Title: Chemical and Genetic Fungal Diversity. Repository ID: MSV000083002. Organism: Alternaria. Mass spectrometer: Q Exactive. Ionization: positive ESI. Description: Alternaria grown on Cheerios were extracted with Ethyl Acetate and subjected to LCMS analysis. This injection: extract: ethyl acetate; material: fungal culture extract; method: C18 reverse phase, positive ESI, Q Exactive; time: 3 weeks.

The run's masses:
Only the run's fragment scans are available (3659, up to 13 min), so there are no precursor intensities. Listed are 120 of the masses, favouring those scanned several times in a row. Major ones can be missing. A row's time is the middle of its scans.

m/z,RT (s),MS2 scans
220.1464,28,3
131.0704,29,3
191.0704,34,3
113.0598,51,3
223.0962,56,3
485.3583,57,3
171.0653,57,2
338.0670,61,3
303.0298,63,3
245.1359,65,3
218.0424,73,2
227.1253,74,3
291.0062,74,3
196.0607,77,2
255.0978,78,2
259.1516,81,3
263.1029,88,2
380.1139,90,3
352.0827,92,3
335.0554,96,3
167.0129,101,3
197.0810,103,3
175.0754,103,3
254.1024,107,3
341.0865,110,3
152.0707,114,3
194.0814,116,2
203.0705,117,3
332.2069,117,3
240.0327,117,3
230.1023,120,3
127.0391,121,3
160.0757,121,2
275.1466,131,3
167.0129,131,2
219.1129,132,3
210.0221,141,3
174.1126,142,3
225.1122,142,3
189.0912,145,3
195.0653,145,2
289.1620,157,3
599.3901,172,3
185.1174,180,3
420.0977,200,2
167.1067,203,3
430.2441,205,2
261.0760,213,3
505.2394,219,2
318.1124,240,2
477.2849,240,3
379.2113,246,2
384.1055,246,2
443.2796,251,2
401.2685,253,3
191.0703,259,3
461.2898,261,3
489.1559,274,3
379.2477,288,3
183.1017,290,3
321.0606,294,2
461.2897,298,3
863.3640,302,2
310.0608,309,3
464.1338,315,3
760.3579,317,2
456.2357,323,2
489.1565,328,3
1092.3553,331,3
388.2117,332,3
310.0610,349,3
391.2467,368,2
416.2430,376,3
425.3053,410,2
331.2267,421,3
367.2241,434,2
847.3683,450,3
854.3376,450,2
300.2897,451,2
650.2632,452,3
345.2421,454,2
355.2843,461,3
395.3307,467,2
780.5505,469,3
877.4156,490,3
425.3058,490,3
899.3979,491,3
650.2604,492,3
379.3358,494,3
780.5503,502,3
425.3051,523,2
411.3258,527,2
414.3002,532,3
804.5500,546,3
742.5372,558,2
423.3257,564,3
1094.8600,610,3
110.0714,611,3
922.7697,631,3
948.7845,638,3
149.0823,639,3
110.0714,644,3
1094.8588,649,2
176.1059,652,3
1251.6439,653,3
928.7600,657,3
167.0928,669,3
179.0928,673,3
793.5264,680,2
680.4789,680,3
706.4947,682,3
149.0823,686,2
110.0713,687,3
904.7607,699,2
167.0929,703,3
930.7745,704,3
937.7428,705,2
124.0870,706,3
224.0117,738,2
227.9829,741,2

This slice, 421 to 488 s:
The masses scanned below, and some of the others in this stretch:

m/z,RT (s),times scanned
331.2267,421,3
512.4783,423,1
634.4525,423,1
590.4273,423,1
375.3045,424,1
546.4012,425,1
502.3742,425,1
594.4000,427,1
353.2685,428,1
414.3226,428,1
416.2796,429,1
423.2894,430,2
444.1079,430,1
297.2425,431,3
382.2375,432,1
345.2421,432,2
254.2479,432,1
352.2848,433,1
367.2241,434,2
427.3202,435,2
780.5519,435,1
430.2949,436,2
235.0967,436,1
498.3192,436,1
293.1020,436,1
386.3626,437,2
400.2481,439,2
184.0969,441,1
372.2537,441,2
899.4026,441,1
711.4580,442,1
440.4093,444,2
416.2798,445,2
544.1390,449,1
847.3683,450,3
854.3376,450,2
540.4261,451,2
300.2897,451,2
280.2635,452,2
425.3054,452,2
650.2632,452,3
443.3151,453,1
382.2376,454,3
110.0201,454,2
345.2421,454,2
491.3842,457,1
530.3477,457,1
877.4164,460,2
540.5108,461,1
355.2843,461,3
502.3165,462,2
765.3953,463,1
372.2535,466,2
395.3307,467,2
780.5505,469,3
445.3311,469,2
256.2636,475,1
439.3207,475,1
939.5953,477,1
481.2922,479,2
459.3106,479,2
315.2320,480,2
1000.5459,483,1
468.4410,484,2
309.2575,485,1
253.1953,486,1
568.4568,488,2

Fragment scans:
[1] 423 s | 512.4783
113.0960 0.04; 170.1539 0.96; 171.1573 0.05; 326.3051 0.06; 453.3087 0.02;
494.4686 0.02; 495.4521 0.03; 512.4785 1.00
Best ion formula, uncertain: C30H62N3O3+. Confidence 0.67.
Assigned peaks: 113.0960 C7H13O+; 170.1539 C10H20NO+; 326.3051 C20H40NO2+ (C10H22N2O lost); 512.4785 C30H62N3O3+ precursor

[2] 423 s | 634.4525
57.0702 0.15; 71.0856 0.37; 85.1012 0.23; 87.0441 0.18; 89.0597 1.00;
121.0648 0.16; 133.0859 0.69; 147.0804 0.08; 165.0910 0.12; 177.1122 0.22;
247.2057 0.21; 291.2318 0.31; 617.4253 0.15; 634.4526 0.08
Putatively Nonoxynol-9 (C33H60O10, [M+NH4]+): CCCCCCCCCc1ccc(OCCOCCOCCOCCOCCOCCOCCOCCOCCO)cc1. (Phenol ethers).
Assigned peaks: 57.0702 C4H9+ from *CCCC; 71.0856 C5H11+ from *CCCCC; 85.1012 C6H13+ from *CCCCCC; 87.0441 C4H7O2+; 89.0597 C4H9O2+ from *CCOCCO; 121.0648 C8H9O+; 133.0859 C6H13O3+ from *CCOCCOCCO; 147.0804 C10H11O+; 165.0910 C10H13O2+; 177.1122 C8H17O4+ from *CCOCCOCCOCCO; 247.2057 C17H27O+ from *CCOc1ccc(CCCCCCCCC)cc1; 291.2318 C19H31O2+ from *CCOCCOc1ccc(CCCCCCCCC)cc1; 617.4253 C33H61O10+ (NH3 lost); 634.4526 C33H64NO10+ precursor

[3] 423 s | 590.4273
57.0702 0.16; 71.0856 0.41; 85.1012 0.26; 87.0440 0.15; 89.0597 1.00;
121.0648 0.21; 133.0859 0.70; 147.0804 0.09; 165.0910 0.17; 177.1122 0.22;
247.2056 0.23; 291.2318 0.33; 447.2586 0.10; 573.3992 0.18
The ion is C31H60NO9+. Confidence 1.00. Likely class: Phenol ethers.
Assigned peaks: 57.0702 C4H9+; 71.0856 C5H11+; 85.1012 C6H13+; 87.0440 C4H7O2+; 121.0648 C8H9O+; 147.0804 C10H11O+; 165.0910 C10H13O2+; 247.2056 C17H27O+; 291.2318 C19H31O2+; 447.2586 C22H39O9+ (C9H21N lost); 573.3992 C31H57O9+ (NH3 lost)

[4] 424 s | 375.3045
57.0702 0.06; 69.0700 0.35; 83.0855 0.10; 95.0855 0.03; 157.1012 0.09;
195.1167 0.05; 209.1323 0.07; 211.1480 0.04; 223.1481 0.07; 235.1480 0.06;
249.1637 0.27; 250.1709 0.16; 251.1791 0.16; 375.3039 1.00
The ion is C28H39+. Confidence 1.00.
Assigned peaks: 57.0702 C4H9+; 69.0700 C5H9+; 83.0855 C6H11+; 95.0855 C7H11+; 157.1012 C12H13+; 195.1167 C15H15+ (C13H24 lost); 209.1323 C16H17+ (C12H22 lost); 211.1480 C16H19+ (C12H20 lost); 223.1481 C17H19+ (C11H20 lost); 235.1480 C18H19+ (C10H20 lost); 249.1637 C19H21+ (C9H18 lost); 250.1709 C19H22+•; 251.1791 C19H23+ (C9H16 lost); 375.3039 C28H39+ precursor

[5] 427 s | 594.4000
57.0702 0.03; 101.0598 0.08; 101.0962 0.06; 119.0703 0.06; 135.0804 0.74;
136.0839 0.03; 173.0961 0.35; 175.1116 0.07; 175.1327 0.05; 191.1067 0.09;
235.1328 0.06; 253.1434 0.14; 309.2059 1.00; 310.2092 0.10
Ion C33H56NO8+, likely [M+NH4]+ of C33H52O8; structure open. Confidence 0.99. Likely class: Benzene and substituted derivatives.
Assigned peaks: 101.0598 C5H9O2+; 101.0962 C6H13O+; 119.0703 C5H11O3+; 135.0804 C9H11O+; 173.0961 C12H13O+; 175.1116 C12H15O+; 175.1327 C9H19O3+; 191.1067 C12H15O2+; 235.1328 C14H19O3+; 253.1434 C14H21O4+; 309.2059 C18H29O4+
Ranked candidates for C33H52O8 [M+NH4]+: CCCCOCCOCC(O)COc1ccc(C(C)(C)c2ccc(OCC(O)COCCOCCCC)cc2)cc1 (in silico) 0.21; none of these 0.79

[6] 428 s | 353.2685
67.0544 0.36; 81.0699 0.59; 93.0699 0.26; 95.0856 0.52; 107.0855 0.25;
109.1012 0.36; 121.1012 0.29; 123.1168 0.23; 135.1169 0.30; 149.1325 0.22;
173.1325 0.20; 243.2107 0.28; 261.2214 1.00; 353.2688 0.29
Lipid MG 18:3 (C21H36O4, [M+H]+); chains and positions are not fixed. Confidence 0.93.
Assigned peaks: 67.0544 C5H7+; 81.0699 C6H9+; 93.0699 C7H9+; 95.0856 C7H11+; 107.0855 C8H11+; 109.1012 C8H13+; 121.1012 C9H13+; 123.1168 C9H15+; 135.1169 C10H15+; 149.1325 C11H17+; 173.1325 C13H17+; 243.2107 C18H27+; 261.2214 C18H29O+ (C3H8O3 lost); 353.2688 C21H37O4+ precursor

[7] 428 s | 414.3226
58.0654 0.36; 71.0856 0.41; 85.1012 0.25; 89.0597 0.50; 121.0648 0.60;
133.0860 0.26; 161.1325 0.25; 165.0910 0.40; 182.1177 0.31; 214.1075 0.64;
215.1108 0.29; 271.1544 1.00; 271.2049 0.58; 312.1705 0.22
The ion is C23H44NO5+. Confidence 0.99.
Assigned peaks: 71.0856 C5H11+; 85.1012 C6H13+; 121.0648 C8H9O+; 161.1325 C12H17+; 165.0910 C10H13O2+; 182.1177 C10H16NO2+; 214.1075 C10H16NO4+; 271.1544 C14H23O5+ (C9H21N lost)

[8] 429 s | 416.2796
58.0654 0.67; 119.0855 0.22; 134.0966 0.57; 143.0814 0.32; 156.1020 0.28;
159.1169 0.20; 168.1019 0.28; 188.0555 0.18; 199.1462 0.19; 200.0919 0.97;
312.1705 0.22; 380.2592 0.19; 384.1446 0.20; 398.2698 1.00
Ion C25H38NO4+, likely [M+H]+ of C25H37NO4; structure open. Confidence 0.96.
Assigned peaks: 58.0654 C3H8N+; 119.0855 C9H11+; 134.0966 C9H12N+; 156.1020 C8H14NO2+; 159.1169 C12H15+; 168.1019 C9H14NO2+; 200.0919 C9H14NO4+; 380.2592 C25H34NO2+ (2 H2O lost); 398.2698 C25H36NO3+ (H2O lost)
Ranked candidates for C25H37NO4 [M+H]+: CC1CC(C)C2C(C=CC(C3(C)OC3C)C2C(=O)C2=C(O)C(C(C)C)N(C)C2=O)C1 0.27; none of these 0.73

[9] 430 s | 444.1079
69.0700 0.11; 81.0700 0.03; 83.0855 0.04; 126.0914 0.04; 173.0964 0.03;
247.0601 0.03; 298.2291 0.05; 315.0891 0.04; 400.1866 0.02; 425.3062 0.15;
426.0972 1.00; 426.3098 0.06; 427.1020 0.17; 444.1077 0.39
Best ion formula, uncertain: C25H18NO7+. Confidence 0.84.
Assigned peaks: 426.0972 C25H16NO6+ (H2O lost); 444.1077 C25H18NO7+ precursor
Ranked candidates for C25H17NO7 [M+H]+: COc1ccc2c3c(n(-c4ccc(O)c(C(=O)O)c4)c(=O)c2c1OC)-c1ccccc1C3=O 0.35; none of these 0.65

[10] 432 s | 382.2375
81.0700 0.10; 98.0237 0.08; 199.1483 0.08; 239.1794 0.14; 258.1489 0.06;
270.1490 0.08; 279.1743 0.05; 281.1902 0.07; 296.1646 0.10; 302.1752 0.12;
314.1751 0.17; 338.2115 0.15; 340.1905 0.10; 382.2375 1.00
The ion is C24H32NO3+. Confidence 1.00.
Assigned peaks: 81.0700 C6H9+; 98.0237 C4H4NO2+; 199.1483 C15H19+ (C9H13NO3 lost); 239.1794 C18H23+ (C6H9NO3 lost); 258.1489 C16H20NO2+ (C8H12O lost); 270.1490 C17H20NO2+ (C7H12O lost); 279.1743 C20H23O+ (C4H9NO2 lost); 281.1902 C20H25O+ (C4H7NO2 lost); 296.1646 C19H22NO2+ (C5H10O lost); 302.1752 C18H24NO3+ (C6H8 lost); 314.1751 C19H24NO3+ (C5H8 lost); 338.2115 C22H28NO2+ (C2H4O lost); 340.1905 C21H26NO3+ (C3H6 lost); 382.2375 C24H32NO3+ precursor

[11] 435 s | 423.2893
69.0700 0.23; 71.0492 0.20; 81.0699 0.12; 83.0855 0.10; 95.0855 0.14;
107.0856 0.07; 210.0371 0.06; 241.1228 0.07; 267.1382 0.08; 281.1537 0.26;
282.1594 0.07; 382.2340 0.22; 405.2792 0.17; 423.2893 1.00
The ion is C28H39O3+. Confidence 1.00.
Assigned peaks: 69.0700 C5H9+; 71.0492 C4H7O+; 81.0699 C6H9+; 83.0855 C6H11+; 95.0855 C7H11+; 107.0856 C8H11+; 241.1228 C16H17O2+ (C12H22O lost); 267.1382 C18H19O2+ (C10H20O lost); 281.1537 C19H21O2+ (C9H18O lost); 405.2792 C28H37O2+ (H2O lost); 423.2893 C28H39O3+ precursor

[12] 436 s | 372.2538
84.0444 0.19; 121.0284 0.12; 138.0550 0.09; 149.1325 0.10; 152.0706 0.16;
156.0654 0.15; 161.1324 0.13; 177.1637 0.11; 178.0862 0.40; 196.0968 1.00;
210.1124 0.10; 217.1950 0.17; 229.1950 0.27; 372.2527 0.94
Ion C23H34NO3+, likely [M+H]+ of C23H33NO3; structure open. Confidence 0.89.
Assigned peaks: 84.0444 C4H6NO+; 121.0284 C7H5O2+; 138.0550 C7H8NO2+; 149.1325 C11H17+; 152.0706 C8H10NO2+; 156.0654 C7H10NO3+; 161.1324 C12H17+; 177.1637 C13H21+ (C10H13NO3 lost); 178.0862 C10H12NO2+ (C13H22O lost); 196.0968 C10H14NO3+ (C13H20 lost); 210.1124 C11H16NO3+ (C12H18 lost); 217.1950 C16H25+ (C7H9NO3 lost); 229.1950 C17H25+ (C6H9NO3 lost); 372.2527 C23H34NO3+ precursor

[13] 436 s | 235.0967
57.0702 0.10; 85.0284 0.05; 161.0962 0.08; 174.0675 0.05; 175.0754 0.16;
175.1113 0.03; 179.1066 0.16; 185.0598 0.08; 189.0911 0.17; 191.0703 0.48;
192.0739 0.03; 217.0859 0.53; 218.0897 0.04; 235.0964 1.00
Ion C13H15O4+, likely [M+H]+ of C13H14O4; structure open. Confidence 0.83.
Assigned peaks: 57.0702 C4H9+ (C9H6O4 lost); 85.0284 C4H5O2+ (C9H10O2 lost); 161.0962 C11H13O+ (C2H2O3 lost); 175.0754 C11H11O2+ (C2H4O2 lost); 179.1066 C11H15O2+ (C2O2 lost); 185.0598 C12H9O2+; 189.0911 C12H13O2+ (CH2O2 lost); 191.0703 C11H11O3+ (C2H4O lost); 217.0859 C13H13O3+ (H2O lost); 235.0964 C13H15O4+ precursor

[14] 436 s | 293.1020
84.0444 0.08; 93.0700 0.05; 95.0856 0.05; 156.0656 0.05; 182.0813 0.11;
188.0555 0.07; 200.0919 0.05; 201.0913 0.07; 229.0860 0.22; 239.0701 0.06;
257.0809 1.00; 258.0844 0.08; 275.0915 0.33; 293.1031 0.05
C15H16O6, [M+H]+: Altenuene or an isomer (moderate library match). COc1cc(O)c2c(c1)C1=CC(O)C(O)CC1(C)OC2=O. (Benzopyrans).
Assigned peaks: 201.0913 C13H13O2+ (C2H4O4 lost); 229.0860 C14H13O3+ (CH2O2 + H2O lost); 239.0701 C15H11O3+ (3 H2O lost); 257.0809 C15H13O4+ (2 H2O lost); 275.0915 C15H15O5+ (H2O lost); 293.1031 C15H17O6+ precursor

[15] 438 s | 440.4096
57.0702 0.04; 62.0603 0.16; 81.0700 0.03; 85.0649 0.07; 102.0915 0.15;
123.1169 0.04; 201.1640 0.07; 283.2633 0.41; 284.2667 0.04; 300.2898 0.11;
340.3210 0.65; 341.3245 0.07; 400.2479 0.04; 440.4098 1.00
Ion C27H54NO3+, likely [M+H]+ of C27H53NO3; structure open. Confidence 0.97. Likely class: Fatty Acyls.
Assigned peaks: 57.0702 C4H9+; 62.0603 C2H8NO+; 81.0700 C6H9+; 85.0649 C5H9O+; 102.0915 C5H12NO+; 123.1169 C9H15+; 201.1640 C15H21+; 283.2633 C18H35O2+ (C9H19NO lost); 300.2898 C18H38NO2+ (C9H16O lost); 340.3210 C21H42NO2+ (C6H12O lost); 440.4098 C27H54NO3+ precursor
Ranked candidates for C27H53NO3 [M+H]+: CCCCCCCCCCCCCCCC(=O)OCCN1C(C)(C)CC(O)CC1(C)C (in silico) 0.20; none of these 0.80

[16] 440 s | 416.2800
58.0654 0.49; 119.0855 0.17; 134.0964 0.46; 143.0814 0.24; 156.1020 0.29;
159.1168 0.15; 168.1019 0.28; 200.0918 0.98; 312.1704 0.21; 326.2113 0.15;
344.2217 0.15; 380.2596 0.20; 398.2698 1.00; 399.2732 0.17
Ion C25H38NO4+, likely [M+H]+ of C25H37NO4; structure open. Confidence 0.97.
Assigned peaks: 58.0654 C3H8N+; 119.0855 C9H11+; 134.0964 C9H12N+; 156.1020 C8H14NO2+; 159.1168 C12H15+; 168.1019 C9H14NO2+; 200.0918 C9H14NO4+; 326.2113 C21H28NO2+ (C4H10O2 lost); 344.2217 C21H30NO3+ (C4H8O lost); 380.2596 C25H34NO2+ (2 H2O lost); 398.2698 C25H36NO3+ (H2O lost)
Ranked candidates for C25H37NO4 [M+H]+: CC1CC(C)C2C(C=CC(C3(C)OC3C)C2C(=O)C2=C(O)C(C(C)C)N(C)C2=O)C1 0.27; none of these 0.73

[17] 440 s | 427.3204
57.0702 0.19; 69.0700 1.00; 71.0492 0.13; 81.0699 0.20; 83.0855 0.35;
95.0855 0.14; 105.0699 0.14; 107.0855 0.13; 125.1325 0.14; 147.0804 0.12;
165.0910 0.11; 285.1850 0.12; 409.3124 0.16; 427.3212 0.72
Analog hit: enoxolone | CC1(C(=O)O)CCC2(C)CCC3(C)C(=CC(=O)C4C5(C)CCC(O)C(C)(C)C5CCC43C)C2C1 | [M+H-H2O]+ | delta -26.0157 | -C2H2. That gives C28H43O3+. Treat the relationship as a lead only.
Assigned peaks: 57.0702 C4H9+; 69.0700 C5H9+; 81.0699 C6H9+; 83.0855 C6H11+; 95.0855 C7H11+; 105.0699 C8H9+; 107.0855 C8H11+; 427.3212 C28H43O3+ precursor

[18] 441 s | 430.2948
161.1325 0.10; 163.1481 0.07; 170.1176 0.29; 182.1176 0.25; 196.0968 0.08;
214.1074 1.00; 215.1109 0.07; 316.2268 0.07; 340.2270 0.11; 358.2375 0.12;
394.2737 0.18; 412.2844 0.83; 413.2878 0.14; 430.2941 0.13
C26H39NO4, [M+H]+, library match (level 2). SMILES C1(C)(C2C=CC3CC(C)CC(C)C3C2C(=O)c2c(O)c(C(C)CC)n(C)c2O)OC1C.
Assigned peaks: 161.1325 C12H17+; 163.1481 C12H19+; 170.1176 C9H16NO2+ from *c1c(O)c(C(C)CC)n(C)c1O; 182.1176 C10H16NO2+; 196.0968 C10H14NO3+ from *C(=O)c1c(O)c(C(C)CC)n(C)c1O; 214.1074 C10H16NO4+; 316.2268 C20H30NO2+ (C6H10O2 lost); 340.2270 C22H30NO2+ (C4H10O2 lost); 358.2375 C22H32NO3+ from *C1C=CC2CC(C)CC(C)C2C1C(=O)c1c(O)c(C(C)CC)n(C)c1O; 394.2737 C26H36NO2+ (2 H2O lost); 412.2844 C26H38NO3+ (H2O lost); 430.2941 C26H40NO4+ precursor

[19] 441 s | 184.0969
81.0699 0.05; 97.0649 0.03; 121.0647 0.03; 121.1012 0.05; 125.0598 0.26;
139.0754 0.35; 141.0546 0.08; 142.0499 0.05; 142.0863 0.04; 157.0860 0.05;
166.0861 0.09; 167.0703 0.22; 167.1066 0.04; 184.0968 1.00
Ion C9H14NO3+, likely [M+H]+ of C9H13NO3; structure open. Confidence 0.91.
Assigned peaks: 81.0699 C6H9+ (C3H5NO3 lost); 97.0649 C6H9O+ (C3H5NO2 lost); 121.0647 C8H9O+ (CH5NO2 lost); 125.0598 C7H9O2+ (C2H5NO lost); 139.0754 C8H11O2+ (CH3NO lost); 141.0546 C7H9O3+ (C2H5N lost); 142.0499 C6H8NO3+ (C3H6 lost); 142.0863 C7H12NO2+ (C2H2O lost); 157.0860 C8H13O3+ (HCN lost); 166.0861 C9H12NO2+ (H2O lost); 167.0703 C9H11O3+ (NH3 lost); 184.0968 C9H14NO3+ precursor
Ranked candidates for C9H13NO3 [M+H]+: 3-Aipta, CC(=O)C1=C(O)C(C(C)C)NC1=O 0.15; none of these 0.85

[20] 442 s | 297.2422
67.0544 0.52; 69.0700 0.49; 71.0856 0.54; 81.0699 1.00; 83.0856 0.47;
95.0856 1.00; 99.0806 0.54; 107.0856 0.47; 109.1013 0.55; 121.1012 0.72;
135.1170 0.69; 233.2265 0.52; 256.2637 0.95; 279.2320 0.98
The ion is C18H33O3+. Confidence 1.00.
Assigned peaks: 67.0544 C5H7+; 69.0700 C5H9+; 71.0856 C5H11+; 81.0699 C6H9+; 83.0856 C6H11+; 95.0856 C7H11+; 99.0806 C6H11O+ (C12H22O2 lost); 107.0856 C8H11+ (C10H22O3 lost); 109.1013 C8H13+ (C10H20O3 lost); 121.1012 C9H13+ (C9H20O3 lost); 135.1170 C10H15+ (C8H18O3 lost); 233.2265 C17H29+ (CH2O2 + H2O lost); 279.2320 C18H31O2+ (H2O lost)

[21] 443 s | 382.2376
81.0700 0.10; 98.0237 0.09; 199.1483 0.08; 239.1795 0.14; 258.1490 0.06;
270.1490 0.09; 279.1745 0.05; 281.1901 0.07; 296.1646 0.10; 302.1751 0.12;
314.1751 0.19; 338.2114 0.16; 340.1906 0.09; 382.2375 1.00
The ion is C24H32NO3+. Confidence 1.00.
Assigned peaks: 81.0700 C6H9+; 98.0237 C4H4NO2+; 199.1483 C15H19+ (C9H13NO3 lost); 239.1795 C18H23+ (C6H9NO3 lost); 258.1490 C16H20NO2+ (C8H12O lost); 270.1490 C17H20NO2+ (C7H12O lost); 279.1745 C20H23O+ (C4H9NO2 lost); 281.1901 C20H25O+ (C4H7NO2 lost); 296.1646 C19H22NO2+ (C5H10O lost); 302.1751 C18H24NO3+ (C6H8 lost); 314.1751 C19H24NO3+ (C5H8 lost); 338.2114 C22H28NO2+ (C2H4O lost); 340.1906 C21H26NO3+ (C3H6 lost); 382.2375 C24H32NO3+ precursor

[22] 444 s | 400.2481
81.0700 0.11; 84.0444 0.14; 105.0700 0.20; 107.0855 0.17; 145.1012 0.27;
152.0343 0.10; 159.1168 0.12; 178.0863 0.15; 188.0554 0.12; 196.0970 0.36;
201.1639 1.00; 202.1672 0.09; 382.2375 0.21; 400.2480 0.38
[M+H]+ of C24H33NO4. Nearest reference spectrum Altersetin, CC=CC=CC1C=CC2CC(C)CCC2C1(C)C(O)=C1C(=O)C(C(C)O)N=C1O; the fit is partial, so an isomer is as likely. Could also be CC=CC=CC1C=CC2CC(C)CCC2C1(C)C(=O)c1c(O)[nH]c(C(C)O)c1O. Class: Organoheterocyclic compounds / Pyrrolines.
Assigned peaks: 81.0700 C6H9+; 84.0444 C4H6NO+; 105.0700 C8H9+; 107.0855 C8H11+; 145.1012 C11H13+; 152.0343 C7H6NO3+; 159.1168 C12H15+; 178.0863 C10H12NO2+; 196.0970 C10H14NO3+; 201.1639 C15H21+ (C9H13NO4 lost); 382.2375 C24H32NO3+ (H2O lost); 400.2480 C24H34NO4+ precursor

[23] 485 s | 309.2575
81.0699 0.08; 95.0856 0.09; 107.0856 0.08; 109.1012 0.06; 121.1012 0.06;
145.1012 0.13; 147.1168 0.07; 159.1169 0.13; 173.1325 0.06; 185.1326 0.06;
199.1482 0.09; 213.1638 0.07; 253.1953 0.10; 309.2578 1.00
Ion C23H33+, likely [M+H-2H2O]+ of C23H36O2; structure open. Confidence 0.74.
Assigned peaks: 81.0699 C6H9+; 95.0856 C7H11+; 107.0856 C8H11+; 109.1012 C8H13+; 121.1012 C9H13+ (C14H20 lost); 145.1012 C11H13+ (C12H20 lost); 147.1168 C11H15+ (C12H18 lost); 159.1169 C12H15+ (C11H18 lost); 173.1325 C13H17+ (C10H16 lost); 185.1326 C14H17+ (C9H16 lost); 199.1482 C15H19+ (C8H14 lost); 213.1638 C16H21+ (C7H12 lost); 253.1953 C19H25+ (C4H8 lost); 309.2578 C23H33+ precursor

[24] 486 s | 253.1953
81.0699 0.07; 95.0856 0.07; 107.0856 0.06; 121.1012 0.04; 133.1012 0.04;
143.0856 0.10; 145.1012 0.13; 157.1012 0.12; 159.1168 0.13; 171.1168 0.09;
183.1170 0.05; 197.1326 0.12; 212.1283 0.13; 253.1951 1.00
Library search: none. Formula: undetermined. Losses from the precursor: C4H8 to 197.1326. Small ions: 171.1168 C13H15+, 159.1168 C12H15+, 157.1012 C12H13+, 145.1012 C11H13+, 143.0856 C11H11+, 133.1012 C10H13+, 121.1012 C9H13+, 107.0856 C8H11+, 95.0856 C7H11+, 81.0699 C6H9+.

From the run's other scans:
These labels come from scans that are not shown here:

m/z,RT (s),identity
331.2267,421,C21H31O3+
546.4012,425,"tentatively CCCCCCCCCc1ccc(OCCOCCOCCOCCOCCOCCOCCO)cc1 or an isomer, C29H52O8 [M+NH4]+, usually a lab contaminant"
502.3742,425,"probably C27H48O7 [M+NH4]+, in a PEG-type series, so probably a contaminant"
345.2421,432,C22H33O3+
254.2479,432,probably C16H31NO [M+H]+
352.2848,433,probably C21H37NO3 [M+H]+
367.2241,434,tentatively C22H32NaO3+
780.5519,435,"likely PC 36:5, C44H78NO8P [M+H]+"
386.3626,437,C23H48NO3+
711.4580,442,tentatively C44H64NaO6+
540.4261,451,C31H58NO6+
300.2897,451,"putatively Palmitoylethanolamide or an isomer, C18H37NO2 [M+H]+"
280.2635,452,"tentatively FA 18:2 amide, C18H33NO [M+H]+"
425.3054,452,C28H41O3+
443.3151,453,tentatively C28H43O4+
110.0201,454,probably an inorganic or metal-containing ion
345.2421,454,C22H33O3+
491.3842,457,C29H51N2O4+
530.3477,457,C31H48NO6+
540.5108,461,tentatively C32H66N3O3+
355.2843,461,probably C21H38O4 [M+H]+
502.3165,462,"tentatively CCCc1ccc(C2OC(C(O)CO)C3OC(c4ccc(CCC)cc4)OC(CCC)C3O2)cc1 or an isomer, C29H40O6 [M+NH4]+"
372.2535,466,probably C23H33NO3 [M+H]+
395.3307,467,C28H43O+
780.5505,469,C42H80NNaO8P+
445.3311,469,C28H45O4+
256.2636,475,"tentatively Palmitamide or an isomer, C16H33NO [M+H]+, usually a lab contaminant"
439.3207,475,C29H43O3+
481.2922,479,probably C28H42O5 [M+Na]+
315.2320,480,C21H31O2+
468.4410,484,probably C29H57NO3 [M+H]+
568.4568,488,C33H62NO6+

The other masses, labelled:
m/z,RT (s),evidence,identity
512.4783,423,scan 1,tentatively C30H62N3O3+
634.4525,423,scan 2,"putatively Nonoxynol-9, C33H60O10 [M+NH4]+, usually a lab contaminant"
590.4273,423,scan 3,"C31H60NO9+, in a PEG-type series, so probably a contaminant"
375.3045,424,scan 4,C28H39+
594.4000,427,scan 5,probably C33H52O8 [M+NH4]+
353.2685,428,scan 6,"MG 18:3, C21H36O4 [M+H]+"
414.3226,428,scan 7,C23H44NO5+
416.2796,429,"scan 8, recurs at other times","probably C25H37NO4 [M+H]+ (perhaps background, or a peak's tail)"
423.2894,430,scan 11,C28H39O3+
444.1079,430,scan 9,tentatively C25H18NO7+
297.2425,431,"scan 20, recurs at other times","C18H33O3+ (perhaps background, or a peak's tail)"
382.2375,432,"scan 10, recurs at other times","C24H32NO3+ (perhaps background, or a peak's tail)"
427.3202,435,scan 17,C28H43O3+
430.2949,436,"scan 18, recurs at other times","putatively CCC(C)c1c(O)c(C(=O)C2C3C(C)CC(C)CC3C=CC2C2(C)OC2C)c(O)n1C, C26H39NO4 [M+H]+ (perhaps background, or a peak's tail)"
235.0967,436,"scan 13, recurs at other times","probably C13H14O4 [M+H]+ (perhaps background, or a peak's tail)"
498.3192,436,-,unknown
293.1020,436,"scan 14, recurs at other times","tentatively Altenuene or an isomer, C15H16O6 [M+H]+ (perhaps background, or a peak's tail)"
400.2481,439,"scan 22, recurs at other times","tentatively Altersetin or an isomer, C24H33NO4 [M+H]+ (perhaps background, or a peak's tail)"
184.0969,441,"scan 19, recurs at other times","probably C9H13NO3 [M+H]+ (perhaps background, or a peak's tail)"
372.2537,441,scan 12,probably C23H33NO3 [M+H]+
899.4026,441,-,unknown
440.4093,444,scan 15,probably C27H53NO3 [M+H]+
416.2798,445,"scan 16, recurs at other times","probably C25H37NO4 [M+H]+ (perhaps background, or a peak's tail)"
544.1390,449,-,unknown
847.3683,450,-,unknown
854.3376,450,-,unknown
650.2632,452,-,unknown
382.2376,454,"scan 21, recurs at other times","C24H32NO3+ (perhaps background, or a peak's tail)"
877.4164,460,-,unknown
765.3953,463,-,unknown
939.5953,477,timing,probably [2M+Na]+ of the molecule that gives 481.2922 (C28H42O5)
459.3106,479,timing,probably [M+H]+ of the molecule that gives 481.2922 (C28H42O5)
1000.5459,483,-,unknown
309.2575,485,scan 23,probably C23H36O2 [M+H-2H2O]+
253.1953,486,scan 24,unknown

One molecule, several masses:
- At 479 s, 3 masses probably come from one molecule, C28H42O5: 481.2922 [M+Na]+, 459.3106 [M+H]+ and 939.5953 [2M+Na]+.